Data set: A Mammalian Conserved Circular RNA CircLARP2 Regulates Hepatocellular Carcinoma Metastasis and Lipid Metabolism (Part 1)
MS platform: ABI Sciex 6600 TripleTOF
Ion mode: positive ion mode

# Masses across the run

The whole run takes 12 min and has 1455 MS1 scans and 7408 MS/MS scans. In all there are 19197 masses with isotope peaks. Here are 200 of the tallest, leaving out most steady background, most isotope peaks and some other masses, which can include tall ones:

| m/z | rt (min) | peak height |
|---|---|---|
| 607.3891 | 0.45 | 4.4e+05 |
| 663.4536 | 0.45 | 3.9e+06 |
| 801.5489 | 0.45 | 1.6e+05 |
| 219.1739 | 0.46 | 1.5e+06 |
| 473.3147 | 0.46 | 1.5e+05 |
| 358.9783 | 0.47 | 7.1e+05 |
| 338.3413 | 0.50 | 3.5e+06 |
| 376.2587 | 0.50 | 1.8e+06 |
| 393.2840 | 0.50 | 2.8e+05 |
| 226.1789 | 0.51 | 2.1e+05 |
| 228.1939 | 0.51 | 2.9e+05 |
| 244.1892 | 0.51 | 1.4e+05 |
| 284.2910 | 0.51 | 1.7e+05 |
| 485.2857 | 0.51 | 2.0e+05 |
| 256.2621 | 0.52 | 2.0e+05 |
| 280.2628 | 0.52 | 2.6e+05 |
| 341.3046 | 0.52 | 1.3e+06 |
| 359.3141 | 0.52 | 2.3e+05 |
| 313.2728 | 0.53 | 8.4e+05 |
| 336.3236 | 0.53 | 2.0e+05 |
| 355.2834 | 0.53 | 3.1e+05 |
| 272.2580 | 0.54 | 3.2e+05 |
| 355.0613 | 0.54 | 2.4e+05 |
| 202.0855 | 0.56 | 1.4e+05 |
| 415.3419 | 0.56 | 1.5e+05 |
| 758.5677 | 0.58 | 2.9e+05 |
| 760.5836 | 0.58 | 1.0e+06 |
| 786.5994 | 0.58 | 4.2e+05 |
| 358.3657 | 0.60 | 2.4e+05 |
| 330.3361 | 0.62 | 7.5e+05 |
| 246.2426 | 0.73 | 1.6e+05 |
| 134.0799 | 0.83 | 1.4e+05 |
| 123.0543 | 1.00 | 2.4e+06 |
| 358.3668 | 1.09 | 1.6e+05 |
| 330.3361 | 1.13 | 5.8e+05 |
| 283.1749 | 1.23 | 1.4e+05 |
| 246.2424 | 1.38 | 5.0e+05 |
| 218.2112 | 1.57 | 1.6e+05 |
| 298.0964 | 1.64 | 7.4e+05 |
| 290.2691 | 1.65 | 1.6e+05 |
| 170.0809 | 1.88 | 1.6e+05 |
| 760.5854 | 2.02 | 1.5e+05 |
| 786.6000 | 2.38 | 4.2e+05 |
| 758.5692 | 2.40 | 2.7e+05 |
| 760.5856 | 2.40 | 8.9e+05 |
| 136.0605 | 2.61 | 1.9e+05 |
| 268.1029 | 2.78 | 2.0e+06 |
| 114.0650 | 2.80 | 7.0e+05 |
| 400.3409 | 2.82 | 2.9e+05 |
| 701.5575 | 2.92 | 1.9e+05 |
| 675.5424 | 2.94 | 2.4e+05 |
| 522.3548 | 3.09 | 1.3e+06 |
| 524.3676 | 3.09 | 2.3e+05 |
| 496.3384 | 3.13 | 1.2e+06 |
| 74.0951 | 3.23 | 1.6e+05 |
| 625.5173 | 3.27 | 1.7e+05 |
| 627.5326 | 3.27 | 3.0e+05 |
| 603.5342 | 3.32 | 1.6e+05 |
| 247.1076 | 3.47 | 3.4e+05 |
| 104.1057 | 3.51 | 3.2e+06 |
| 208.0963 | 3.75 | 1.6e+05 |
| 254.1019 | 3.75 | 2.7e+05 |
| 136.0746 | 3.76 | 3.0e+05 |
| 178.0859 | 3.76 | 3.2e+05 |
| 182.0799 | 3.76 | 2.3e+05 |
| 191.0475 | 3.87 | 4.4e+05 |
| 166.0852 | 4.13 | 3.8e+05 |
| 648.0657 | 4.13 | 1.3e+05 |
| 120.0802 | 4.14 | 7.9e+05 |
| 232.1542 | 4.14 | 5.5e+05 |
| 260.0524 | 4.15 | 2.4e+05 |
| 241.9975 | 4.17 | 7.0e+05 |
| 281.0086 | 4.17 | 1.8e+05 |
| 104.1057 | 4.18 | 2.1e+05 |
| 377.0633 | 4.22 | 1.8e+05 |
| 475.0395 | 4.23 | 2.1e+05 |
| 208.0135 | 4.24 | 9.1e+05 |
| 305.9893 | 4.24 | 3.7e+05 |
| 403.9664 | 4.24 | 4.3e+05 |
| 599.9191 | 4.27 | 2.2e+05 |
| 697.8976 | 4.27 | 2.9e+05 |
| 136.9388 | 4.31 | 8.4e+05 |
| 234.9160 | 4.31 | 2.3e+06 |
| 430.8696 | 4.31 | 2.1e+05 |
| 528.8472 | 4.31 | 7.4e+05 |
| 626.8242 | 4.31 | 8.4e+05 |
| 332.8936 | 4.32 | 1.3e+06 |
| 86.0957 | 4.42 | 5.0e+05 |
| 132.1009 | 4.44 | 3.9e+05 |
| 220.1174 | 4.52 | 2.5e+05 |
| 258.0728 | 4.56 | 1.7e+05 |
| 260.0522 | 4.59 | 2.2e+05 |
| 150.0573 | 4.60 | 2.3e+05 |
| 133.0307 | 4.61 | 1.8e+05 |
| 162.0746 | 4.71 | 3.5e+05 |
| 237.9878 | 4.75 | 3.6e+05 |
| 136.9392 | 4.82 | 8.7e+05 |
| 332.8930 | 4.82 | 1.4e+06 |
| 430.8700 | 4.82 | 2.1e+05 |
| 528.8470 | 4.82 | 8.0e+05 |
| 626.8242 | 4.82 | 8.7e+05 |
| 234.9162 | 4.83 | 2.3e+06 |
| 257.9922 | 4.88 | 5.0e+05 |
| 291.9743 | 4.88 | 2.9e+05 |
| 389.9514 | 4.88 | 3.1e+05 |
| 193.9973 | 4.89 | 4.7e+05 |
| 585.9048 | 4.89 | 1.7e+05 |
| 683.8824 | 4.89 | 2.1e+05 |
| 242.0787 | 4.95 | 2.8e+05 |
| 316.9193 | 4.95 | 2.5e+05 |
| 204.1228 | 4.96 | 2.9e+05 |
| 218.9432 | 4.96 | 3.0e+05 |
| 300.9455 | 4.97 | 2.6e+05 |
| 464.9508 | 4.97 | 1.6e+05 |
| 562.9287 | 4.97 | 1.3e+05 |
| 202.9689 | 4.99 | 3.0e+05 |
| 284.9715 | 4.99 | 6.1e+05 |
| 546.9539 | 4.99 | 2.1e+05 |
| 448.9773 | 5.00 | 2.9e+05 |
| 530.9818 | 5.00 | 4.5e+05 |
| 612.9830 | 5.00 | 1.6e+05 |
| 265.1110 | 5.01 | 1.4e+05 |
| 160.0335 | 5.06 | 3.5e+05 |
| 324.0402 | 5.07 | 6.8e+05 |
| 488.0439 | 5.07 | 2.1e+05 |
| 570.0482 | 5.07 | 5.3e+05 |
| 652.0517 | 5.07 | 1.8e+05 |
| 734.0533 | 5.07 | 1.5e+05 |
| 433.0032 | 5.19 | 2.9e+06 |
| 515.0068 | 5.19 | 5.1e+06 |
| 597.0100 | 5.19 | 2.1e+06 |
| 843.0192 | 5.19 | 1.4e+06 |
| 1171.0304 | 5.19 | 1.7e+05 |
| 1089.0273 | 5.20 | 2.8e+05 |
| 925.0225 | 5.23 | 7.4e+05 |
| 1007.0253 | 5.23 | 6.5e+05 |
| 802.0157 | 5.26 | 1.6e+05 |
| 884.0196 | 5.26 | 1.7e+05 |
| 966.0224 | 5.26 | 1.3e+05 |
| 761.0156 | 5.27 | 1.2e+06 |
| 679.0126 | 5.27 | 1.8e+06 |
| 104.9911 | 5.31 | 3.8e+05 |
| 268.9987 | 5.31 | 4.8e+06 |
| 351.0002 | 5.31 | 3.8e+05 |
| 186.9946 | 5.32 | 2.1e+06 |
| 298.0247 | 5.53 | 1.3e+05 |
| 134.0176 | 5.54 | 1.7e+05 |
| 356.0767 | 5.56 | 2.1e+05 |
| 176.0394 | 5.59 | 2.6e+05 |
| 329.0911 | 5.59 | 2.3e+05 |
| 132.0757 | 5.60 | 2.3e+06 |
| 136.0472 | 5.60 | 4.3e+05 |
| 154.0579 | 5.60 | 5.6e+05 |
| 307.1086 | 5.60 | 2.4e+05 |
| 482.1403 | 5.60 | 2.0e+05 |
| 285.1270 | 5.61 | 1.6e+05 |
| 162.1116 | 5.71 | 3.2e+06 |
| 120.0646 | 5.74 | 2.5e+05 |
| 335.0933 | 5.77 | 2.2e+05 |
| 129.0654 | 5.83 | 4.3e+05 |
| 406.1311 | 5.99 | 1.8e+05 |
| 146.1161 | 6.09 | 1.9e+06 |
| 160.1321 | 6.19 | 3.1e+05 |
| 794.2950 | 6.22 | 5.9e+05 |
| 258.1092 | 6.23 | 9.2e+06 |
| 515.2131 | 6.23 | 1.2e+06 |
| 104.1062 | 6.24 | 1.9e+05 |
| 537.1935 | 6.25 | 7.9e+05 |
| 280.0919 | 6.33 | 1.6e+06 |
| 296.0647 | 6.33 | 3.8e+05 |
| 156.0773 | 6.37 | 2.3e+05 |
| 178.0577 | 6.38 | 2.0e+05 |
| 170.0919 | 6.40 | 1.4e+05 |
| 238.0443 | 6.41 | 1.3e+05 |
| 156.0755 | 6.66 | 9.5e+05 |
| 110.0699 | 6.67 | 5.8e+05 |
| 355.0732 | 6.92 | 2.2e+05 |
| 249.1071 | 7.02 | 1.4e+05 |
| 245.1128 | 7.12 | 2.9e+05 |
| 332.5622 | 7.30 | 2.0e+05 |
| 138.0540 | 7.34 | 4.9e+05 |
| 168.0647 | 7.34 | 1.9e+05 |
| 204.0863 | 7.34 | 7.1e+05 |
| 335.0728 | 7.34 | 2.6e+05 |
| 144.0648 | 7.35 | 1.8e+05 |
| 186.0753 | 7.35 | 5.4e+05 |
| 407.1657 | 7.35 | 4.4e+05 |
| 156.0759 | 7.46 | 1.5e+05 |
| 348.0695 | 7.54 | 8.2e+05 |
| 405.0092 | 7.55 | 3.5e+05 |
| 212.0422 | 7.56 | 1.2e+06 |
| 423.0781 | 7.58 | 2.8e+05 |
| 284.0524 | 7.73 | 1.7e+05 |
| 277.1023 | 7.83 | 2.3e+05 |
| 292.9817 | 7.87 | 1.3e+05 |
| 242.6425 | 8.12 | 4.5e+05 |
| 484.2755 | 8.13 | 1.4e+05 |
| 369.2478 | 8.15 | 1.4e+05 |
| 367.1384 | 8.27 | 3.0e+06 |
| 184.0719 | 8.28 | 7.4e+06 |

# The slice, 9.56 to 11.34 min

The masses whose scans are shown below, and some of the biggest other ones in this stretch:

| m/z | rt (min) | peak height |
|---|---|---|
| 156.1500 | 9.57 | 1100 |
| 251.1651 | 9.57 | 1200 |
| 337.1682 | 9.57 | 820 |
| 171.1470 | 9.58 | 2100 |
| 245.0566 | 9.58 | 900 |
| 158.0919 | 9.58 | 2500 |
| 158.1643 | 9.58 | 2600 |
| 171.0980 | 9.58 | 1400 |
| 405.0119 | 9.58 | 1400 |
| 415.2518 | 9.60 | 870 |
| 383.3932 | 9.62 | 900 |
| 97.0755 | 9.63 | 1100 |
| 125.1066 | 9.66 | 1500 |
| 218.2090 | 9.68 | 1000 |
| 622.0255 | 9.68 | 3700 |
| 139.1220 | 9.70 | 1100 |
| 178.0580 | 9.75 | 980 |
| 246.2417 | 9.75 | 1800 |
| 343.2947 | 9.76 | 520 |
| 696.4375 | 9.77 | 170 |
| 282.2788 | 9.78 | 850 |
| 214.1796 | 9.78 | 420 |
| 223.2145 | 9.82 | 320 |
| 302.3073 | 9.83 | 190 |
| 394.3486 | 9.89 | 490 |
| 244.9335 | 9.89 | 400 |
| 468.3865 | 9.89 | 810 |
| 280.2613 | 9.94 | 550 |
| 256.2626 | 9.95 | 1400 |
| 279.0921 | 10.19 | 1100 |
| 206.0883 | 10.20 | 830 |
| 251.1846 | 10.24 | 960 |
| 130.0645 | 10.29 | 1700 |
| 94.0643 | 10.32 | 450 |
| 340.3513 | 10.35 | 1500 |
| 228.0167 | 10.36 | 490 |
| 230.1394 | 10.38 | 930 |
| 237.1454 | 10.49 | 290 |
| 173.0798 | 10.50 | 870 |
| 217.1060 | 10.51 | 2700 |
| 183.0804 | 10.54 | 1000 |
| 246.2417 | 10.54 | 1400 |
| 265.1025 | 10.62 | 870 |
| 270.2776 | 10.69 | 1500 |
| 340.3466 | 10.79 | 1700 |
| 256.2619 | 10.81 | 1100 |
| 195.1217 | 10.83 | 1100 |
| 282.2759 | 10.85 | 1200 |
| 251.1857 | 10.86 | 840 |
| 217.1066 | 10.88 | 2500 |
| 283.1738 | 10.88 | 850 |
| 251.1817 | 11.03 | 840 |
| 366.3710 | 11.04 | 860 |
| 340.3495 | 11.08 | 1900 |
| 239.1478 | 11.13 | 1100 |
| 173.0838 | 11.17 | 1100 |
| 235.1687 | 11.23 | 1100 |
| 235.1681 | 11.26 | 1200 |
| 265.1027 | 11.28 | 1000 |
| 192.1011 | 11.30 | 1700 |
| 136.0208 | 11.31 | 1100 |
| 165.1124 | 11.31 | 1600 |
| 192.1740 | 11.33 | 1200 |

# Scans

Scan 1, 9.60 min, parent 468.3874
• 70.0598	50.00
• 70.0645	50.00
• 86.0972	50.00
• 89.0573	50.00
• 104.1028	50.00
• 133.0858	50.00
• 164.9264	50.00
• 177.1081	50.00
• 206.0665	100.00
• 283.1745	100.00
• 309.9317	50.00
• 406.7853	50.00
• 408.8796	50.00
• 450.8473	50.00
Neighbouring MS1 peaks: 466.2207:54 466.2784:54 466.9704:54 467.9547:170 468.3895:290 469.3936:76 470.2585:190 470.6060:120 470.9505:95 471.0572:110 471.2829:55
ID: Best ion formula, uncertain: C24H54NO7+. Much of the strong signal is not assigned to this ion. The spectrum may be mixed.

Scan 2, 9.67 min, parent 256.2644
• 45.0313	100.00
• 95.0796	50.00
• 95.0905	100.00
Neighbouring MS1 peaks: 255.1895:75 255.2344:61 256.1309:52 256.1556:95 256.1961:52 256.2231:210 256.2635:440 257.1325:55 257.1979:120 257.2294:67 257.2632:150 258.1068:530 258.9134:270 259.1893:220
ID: Best ion formula, uncertain: C16H34NO+. This scan alone may not settle the call. Much of the strong signal is not assigned to this ion. The spectrum may be mixed.

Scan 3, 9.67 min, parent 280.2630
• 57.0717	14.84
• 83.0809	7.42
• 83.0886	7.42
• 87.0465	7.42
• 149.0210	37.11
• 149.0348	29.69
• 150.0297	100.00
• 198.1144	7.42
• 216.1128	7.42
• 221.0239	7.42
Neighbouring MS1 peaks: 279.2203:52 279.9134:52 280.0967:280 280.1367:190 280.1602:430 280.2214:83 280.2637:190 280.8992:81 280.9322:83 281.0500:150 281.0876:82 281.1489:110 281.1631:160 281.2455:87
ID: Best ion formula, uncertain: C18H34NO+. This spectrum alone may not be enough to confirm it. Much of the strong signal is not assigned to this ion. The spectrum may be mixed.

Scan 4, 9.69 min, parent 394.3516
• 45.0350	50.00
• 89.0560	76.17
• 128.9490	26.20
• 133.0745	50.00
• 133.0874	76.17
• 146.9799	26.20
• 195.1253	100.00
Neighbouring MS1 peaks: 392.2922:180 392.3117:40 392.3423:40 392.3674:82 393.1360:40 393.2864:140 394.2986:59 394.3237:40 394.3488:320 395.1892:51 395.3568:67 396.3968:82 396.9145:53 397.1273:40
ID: Ion formula C21H48NO5+; adduct and structure open. This scan alone may not settle the call. The spectrum may be mixed.

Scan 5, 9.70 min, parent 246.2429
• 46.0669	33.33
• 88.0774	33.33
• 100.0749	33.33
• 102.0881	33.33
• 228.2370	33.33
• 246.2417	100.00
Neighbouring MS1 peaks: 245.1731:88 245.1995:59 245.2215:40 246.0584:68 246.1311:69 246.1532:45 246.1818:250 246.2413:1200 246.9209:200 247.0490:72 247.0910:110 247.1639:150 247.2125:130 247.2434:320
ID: Best ion formula, uncertain: C14H32NO2+.

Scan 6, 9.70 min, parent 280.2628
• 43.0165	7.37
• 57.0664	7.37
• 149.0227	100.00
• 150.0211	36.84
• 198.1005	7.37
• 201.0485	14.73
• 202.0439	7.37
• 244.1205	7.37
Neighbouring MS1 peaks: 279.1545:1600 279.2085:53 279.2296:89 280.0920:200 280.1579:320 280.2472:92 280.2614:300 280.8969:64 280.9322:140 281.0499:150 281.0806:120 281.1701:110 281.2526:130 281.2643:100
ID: Best ion formula, uncertain: C18H34NO+. This spectrum alone may not be enough to confirm it. Much of the strong signal is not assigned to this ion. The spectrum may be mixed.

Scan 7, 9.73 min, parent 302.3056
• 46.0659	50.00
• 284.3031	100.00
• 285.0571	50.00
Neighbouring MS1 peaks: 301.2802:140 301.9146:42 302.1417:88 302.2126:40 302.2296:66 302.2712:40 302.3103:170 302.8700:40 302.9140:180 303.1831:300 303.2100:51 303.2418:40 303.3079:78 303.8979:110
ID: Best ion formula, uncertain: C18H40NO2+. Much of the strong signal is not assigned to this ion.

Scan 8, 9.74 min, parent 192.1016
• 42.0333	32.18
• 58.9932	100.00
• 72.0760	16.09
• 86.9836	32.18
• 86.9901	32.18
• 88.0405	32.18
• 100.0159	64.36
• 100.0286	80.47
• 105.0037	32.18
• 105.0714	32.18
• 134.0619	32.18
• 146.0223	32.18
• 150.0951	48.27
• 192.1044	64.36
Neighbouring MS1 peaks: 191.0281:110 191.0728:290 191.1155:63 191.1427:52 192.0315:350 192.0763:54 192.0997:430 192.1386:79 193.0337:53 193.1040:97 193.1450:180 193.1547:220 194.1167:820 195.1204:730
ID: Small ions: 88.0405 C3H6NO2+, 42.0333 C2H4N+. Formula: undetermined. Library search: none. The spectrum may be mixed.

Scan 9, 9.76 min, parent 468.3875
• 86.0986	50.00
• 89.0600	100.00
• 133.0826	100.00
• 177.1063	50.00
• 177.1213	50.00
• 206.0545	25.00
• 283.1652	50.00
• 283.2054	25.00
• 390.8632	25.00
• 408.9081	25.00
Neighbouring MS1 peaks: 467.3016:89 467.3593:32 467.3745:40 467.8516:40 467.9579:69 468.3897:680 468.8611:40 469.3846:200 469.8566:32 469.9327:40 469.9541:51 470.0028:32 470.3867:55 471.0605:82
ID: Ion formula C24H54NO7+; adduct and structure open. This scan alone may not settle the call. Much of the strong signal is not assigned to this ion.

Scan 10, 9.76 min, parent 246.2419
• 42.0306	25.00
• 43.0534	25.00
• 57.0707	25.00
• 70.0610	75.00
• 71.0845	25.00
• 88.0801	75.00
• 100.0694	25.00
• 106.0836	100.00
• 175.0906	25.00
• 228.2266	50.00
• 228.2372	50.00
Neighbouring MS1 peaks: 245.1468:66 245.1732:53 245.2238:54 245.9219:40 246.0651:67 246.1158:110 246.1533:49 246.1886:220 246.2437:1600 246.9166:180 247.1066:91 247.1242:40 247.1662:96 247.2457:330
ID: Small ions: 71.0845 C5H11+, 57.0707 C4H9+, 43.0534 C3H7+. Formula: undetermined. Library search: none.

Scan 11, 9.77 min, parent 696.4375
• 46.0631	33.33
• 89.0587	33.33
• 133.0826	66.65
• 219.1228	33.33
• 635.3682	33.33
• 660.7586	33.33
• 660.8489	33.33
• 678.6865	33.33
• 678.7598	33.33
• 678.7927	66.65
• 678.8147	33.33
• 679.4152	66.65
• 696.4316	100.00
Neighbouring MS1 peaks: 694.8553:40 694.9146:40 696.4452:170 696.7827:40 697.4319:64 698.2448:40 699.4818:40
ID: Best ion formula, uncertain: C30H66NO16+. This scan alone may not settle the call.

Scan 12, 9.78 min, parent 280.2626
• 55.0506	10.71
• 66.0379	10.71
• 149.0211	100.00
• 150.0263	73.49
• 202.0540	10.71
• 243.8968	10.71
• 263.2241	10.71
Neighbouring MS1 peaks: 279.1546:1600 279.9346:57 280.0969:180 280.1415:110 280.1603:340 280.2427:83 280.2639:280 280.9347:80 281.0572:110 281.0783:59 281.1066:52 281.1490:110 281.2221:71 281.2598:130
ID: Best ion formula, uncertain: C18H34NO+. This spectrum alone may not be enough to confirm it. Much of the strong signal is not assigned to this ion. The spectrum may be mixed.

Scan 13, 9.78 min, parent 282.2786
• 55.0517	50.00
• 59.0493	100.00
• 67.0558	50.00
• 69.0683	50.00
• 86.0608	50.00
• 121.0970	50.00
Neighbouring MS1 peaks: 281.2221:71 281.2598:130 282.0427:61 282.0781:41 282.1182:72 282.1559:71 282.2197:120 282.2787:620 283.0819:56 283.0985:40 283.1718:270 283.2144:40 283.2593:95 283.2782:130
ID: Best ion formula, uncertain: C18H36NO+. This spectrum alone may not be enough to confirm it. The spectrum may be mixed.
Annotated peaks:
- 59.0493 = C3H7O+
- 69.0683 = C5H9+
- 86.0608 = C4H8NO+

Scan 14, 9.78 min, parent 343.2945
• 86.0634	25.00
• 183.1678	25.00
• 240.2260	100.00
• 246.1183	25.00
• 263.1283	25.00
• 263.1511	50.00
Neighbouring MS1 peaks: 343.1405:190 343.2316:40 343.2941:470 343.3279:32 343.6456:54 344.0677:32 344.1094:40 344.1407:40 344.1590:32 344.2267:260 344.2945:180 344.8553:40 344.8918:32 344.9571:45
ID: Best ion formula, uncertain: C19H39N2O3+. Much of the strong signal is not assigned to this ion. The spectrum may be mixed.

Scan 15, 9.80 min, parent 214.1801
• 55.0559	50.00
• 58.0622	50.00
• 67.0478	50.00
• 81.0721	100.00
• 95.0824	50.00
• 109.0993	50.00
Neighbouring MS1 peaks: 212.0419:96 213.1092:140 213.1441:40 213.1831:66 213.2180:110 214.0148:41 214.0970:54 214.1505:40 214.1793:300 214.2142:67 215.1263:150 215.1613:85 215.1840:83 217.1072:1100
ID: Ion formula C12H24NO2+; adduct and structure open. Much of the strong signal is not assigned to this ion.

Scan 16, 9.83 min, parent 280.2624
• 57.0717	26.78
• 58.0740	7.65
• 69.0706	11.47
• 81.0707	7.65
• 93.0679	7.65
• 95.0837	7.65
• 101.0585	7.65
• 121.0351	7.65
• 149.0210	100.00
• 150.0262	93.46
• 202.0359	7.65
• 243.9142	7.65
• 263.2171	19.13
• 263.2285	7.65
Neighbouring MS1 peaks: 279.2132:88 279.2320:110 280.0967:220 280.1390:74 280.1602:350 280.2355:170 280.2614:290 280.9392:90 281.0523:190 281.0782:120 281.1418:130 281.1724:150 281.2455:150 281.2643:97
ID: Small ions: 81.0707 C6H9+, 69.0706 C5H9+. Formula: undetermined. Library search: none. The spectrum may be mixed.

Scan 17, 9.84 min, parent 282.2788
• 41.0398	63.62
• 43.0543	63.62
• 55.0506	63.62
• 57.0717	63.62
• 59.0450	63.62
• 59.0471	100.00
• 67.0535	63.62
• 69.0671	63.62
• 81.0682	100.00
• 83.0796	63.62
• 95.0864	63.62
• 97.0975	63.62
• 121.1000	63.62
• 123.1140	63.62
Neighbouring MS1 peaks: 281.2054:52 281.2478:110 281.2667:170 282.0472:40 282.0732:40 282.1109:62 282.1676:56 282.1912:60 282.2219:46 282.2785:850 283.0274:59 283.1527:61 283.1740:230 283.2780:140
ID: Best ion formula, uncertain: C18H36NO+. This spectrum alone may not be enough to confirm it. Much of the strong signal is not assigned to this ion.

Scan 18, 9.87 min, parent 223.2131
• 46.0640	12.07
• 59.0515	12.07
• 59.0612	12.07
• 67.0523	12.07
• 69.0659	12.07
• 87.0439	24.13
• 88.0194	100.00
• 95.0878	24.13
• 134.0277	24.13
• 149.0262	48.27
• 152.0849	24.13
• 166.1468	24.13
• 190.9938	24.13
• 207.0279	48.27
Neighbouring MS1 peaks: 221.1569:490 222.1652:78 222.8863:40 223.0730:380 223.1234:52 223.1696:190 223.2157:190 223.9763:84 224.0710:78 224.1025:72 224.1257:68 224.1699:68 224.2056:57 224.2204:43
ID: Small ions: 46.0640 C2H8N+. Formula: undetermined. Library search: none. The spectrum may be mixed.

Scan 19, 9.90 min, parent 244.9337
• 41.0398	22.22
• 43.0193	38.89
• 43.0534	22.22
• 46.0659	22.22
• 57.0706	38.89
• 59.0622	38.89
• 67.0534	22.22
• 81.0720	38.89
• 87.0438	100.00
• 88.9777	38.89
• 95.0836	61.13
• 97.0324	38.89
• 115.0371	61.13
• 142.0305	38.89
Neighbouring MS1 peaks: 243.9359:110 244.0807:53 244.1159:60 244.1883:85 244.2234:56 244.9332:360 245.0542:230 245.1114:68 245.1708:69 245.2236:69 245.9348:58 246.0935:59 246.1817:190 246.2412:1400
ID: Small ions: 43.0534 C3H7+, 41.0398 C3H5+. Formula: undetermined. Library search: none. The spectrum may be mixed.

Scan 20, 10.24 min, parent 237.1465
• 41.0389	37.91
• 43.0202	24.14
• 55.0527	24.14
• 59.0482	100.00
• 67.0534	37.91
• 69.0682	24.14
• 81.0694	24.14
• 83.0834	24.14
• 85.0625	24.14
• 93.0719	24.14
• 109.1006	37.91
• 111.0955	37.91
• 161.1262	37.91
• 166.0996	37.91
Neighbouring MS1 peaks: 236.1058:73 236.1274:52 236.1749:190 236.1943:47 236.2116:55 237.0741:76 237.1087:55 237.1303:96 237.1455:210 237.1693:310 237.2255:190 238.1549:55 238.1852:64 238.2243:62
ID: Best ion formula, uncertain: C12H22NaO3+. This spectrum alone may not be enough to confirm it. The spectrum may be mixed.

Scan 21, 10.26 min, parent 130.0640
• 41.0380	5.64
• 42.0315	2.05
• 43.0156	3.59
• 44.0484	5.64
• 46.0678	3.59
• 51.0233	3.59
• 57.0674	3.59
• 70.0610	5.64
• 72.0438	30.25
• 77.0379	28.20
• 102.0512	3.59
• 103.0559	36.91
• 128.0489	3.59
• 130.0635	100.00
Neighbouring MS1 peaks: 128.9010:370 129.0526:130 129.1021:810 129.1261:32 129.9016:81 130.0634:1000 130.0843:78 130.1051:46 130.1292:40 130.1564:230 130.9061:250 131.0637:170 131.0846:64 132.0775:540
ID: Ion formula C9H8N+; adduct and structure open.

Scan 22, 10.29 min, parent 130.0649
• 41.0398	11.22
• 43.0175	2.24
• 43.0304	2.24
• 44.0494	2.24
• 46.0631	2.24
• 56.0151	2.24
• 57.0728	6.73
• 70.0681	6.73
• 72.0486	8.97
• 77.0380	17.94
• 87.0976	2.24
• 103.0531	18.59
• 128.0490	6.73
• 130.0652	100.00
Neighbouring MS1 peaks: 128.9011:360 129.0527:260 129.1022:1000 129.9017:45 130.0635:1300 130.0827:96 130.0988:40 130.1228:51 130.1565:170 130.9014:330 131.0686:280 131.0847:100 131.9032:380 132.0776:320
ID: Ion formula C9H8N+; adduct and structure open.
Annotated peaks:
- 41.0398 = C3H5+
- 77.0380 = C6H5+
- 103.0531 = C8H7+
- 130.0652 = C9H8N+ (precursor)

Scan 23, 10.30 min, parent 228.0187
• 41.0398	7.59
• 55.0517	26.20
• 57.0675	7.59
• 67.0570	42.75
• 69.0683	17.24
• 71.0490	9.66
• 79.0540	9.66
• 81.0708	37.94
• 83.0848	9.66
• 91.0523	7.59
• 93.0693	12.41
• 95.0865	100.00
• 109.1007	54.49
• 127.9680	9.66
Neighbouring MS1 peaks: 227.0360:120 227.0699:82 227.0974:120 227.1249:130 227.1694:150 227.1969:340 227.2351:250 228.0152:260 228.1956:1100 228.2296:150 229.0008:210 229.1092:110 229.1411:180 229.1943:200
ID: Small ions: 79.0540 C6H7+, 41.0398 C3H5+. Formula: undetermined. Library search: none.

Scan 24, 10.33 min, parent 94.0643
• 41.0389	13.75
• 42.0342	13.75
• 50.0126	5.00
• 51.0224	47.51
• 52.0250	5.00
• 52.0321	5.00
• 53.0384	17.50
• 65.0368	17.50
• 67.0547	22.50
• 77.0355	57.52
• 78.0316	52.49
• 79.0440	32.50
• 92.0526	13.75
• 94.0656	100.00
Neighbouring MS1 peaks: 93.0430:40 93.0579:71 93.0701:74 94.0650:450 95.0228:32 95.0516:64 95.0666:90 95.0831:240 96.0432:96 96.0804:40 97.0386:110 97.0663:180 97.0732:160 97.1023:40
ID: Precursor loses HCN to 67.0547. Small ions: 67.0547 C5H7+, 53.0384 C4H5+, 42.0342 C2H4N+, 41.0389 C3H5+. Formula: undetermined. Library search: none.

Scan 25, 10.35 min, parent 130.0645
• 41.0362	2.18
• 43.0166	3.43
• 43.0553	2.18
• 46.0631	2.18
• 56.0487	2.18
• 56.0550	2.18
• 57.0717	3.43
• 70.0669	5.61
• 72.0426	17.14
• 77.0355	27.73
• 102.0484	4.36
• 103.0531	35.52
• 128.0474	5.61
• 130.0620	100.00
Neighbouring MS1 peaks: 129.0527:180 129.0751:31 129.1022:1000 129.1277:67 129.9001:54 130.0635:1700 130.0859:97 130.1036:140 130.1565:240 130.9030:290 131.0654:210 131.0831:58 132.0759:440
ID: Precursor loses HCN to 103.0531. Formula: undetermined. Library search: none.

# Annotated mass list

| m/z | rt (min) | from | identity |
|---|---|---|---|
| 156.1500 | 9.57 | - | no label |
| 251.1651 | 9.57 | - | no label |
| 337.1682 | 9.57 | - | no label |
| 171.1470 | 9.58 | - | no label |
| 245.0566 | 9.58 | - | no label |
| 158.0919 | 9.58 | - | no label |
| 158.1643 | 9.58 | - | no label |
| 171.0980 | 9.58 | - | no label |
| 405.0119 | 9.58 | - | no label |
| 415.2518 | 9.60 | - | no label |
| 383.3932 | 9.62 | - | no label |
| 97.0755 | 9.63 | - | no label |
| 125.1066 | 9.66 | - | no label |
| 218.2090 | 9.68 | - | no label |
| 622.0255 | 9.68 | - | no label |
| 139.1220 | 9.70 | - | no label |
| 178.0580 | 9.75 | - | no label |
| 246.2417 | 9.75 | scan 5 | tentatively C14H32NO2+ |
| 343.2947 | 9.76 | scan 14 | tentatively C19H39N2O3+ (the spectrum may be mixed) |
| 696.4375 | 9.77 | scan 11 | tentatively C30H66NO16+ |
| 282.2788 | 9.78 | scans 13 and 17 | tentatively C18H36NO+ (the spectrum may be mixed) |
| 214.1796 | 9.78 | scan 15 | probably C12H24NO2+ (the spectrum may be mixed) |
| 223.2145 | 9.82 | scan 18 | no label |
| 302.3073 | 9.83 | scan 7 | tentatively C18H40NO2+ (the spectrum may be mixed) |
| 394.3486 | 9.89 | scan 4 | probably C21H48NO5+ (the spectrum may be mixed) |
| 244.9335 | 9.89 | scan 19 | no label |
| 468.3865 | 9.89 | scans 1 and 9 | tentatively C24H54NO7+ (the spectrum may be mixed) |
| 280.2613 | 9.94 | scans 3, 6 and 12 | tentatively C18H34NO+ (the spectrum may be mixed) |
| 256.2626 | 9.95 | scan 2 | tentatively C16H34NO+ (the spectrum may be mixed) |
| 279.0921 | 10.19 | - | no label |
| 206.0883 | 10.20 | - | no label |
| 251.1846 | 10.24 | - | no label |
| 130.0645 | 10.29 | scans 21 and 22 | probably C9H8N+ |
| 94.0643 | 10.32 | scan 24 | no label |
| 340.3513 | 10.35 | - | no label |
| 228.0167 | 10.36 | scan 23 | no label |
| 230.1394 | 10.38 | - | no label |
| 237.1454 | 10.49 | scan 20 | tentatively C12H22NaO3+ (the spectrum may be mixed) |
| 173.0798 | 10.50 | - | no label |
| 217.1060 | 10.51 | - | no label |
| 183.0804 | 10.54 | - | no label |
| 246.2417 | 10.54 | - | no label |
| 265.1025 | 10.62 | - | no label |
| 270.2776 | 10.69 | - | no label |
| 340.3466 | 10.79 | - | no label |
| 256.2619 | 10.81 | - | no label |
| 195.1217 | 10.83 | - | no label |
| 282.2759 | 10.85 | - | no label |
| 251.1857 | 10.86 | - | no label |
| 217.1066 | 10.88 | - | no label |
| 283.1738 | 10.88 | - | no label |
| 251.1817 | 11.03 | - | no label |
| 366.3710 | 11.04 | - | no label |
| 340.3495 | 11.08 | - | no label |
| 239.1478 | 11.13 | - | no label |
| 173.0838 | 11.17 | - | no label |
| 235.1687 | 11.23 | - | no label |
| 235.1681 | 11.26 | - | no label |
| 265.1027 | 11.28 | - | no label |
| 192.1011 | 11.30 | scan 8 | no label |
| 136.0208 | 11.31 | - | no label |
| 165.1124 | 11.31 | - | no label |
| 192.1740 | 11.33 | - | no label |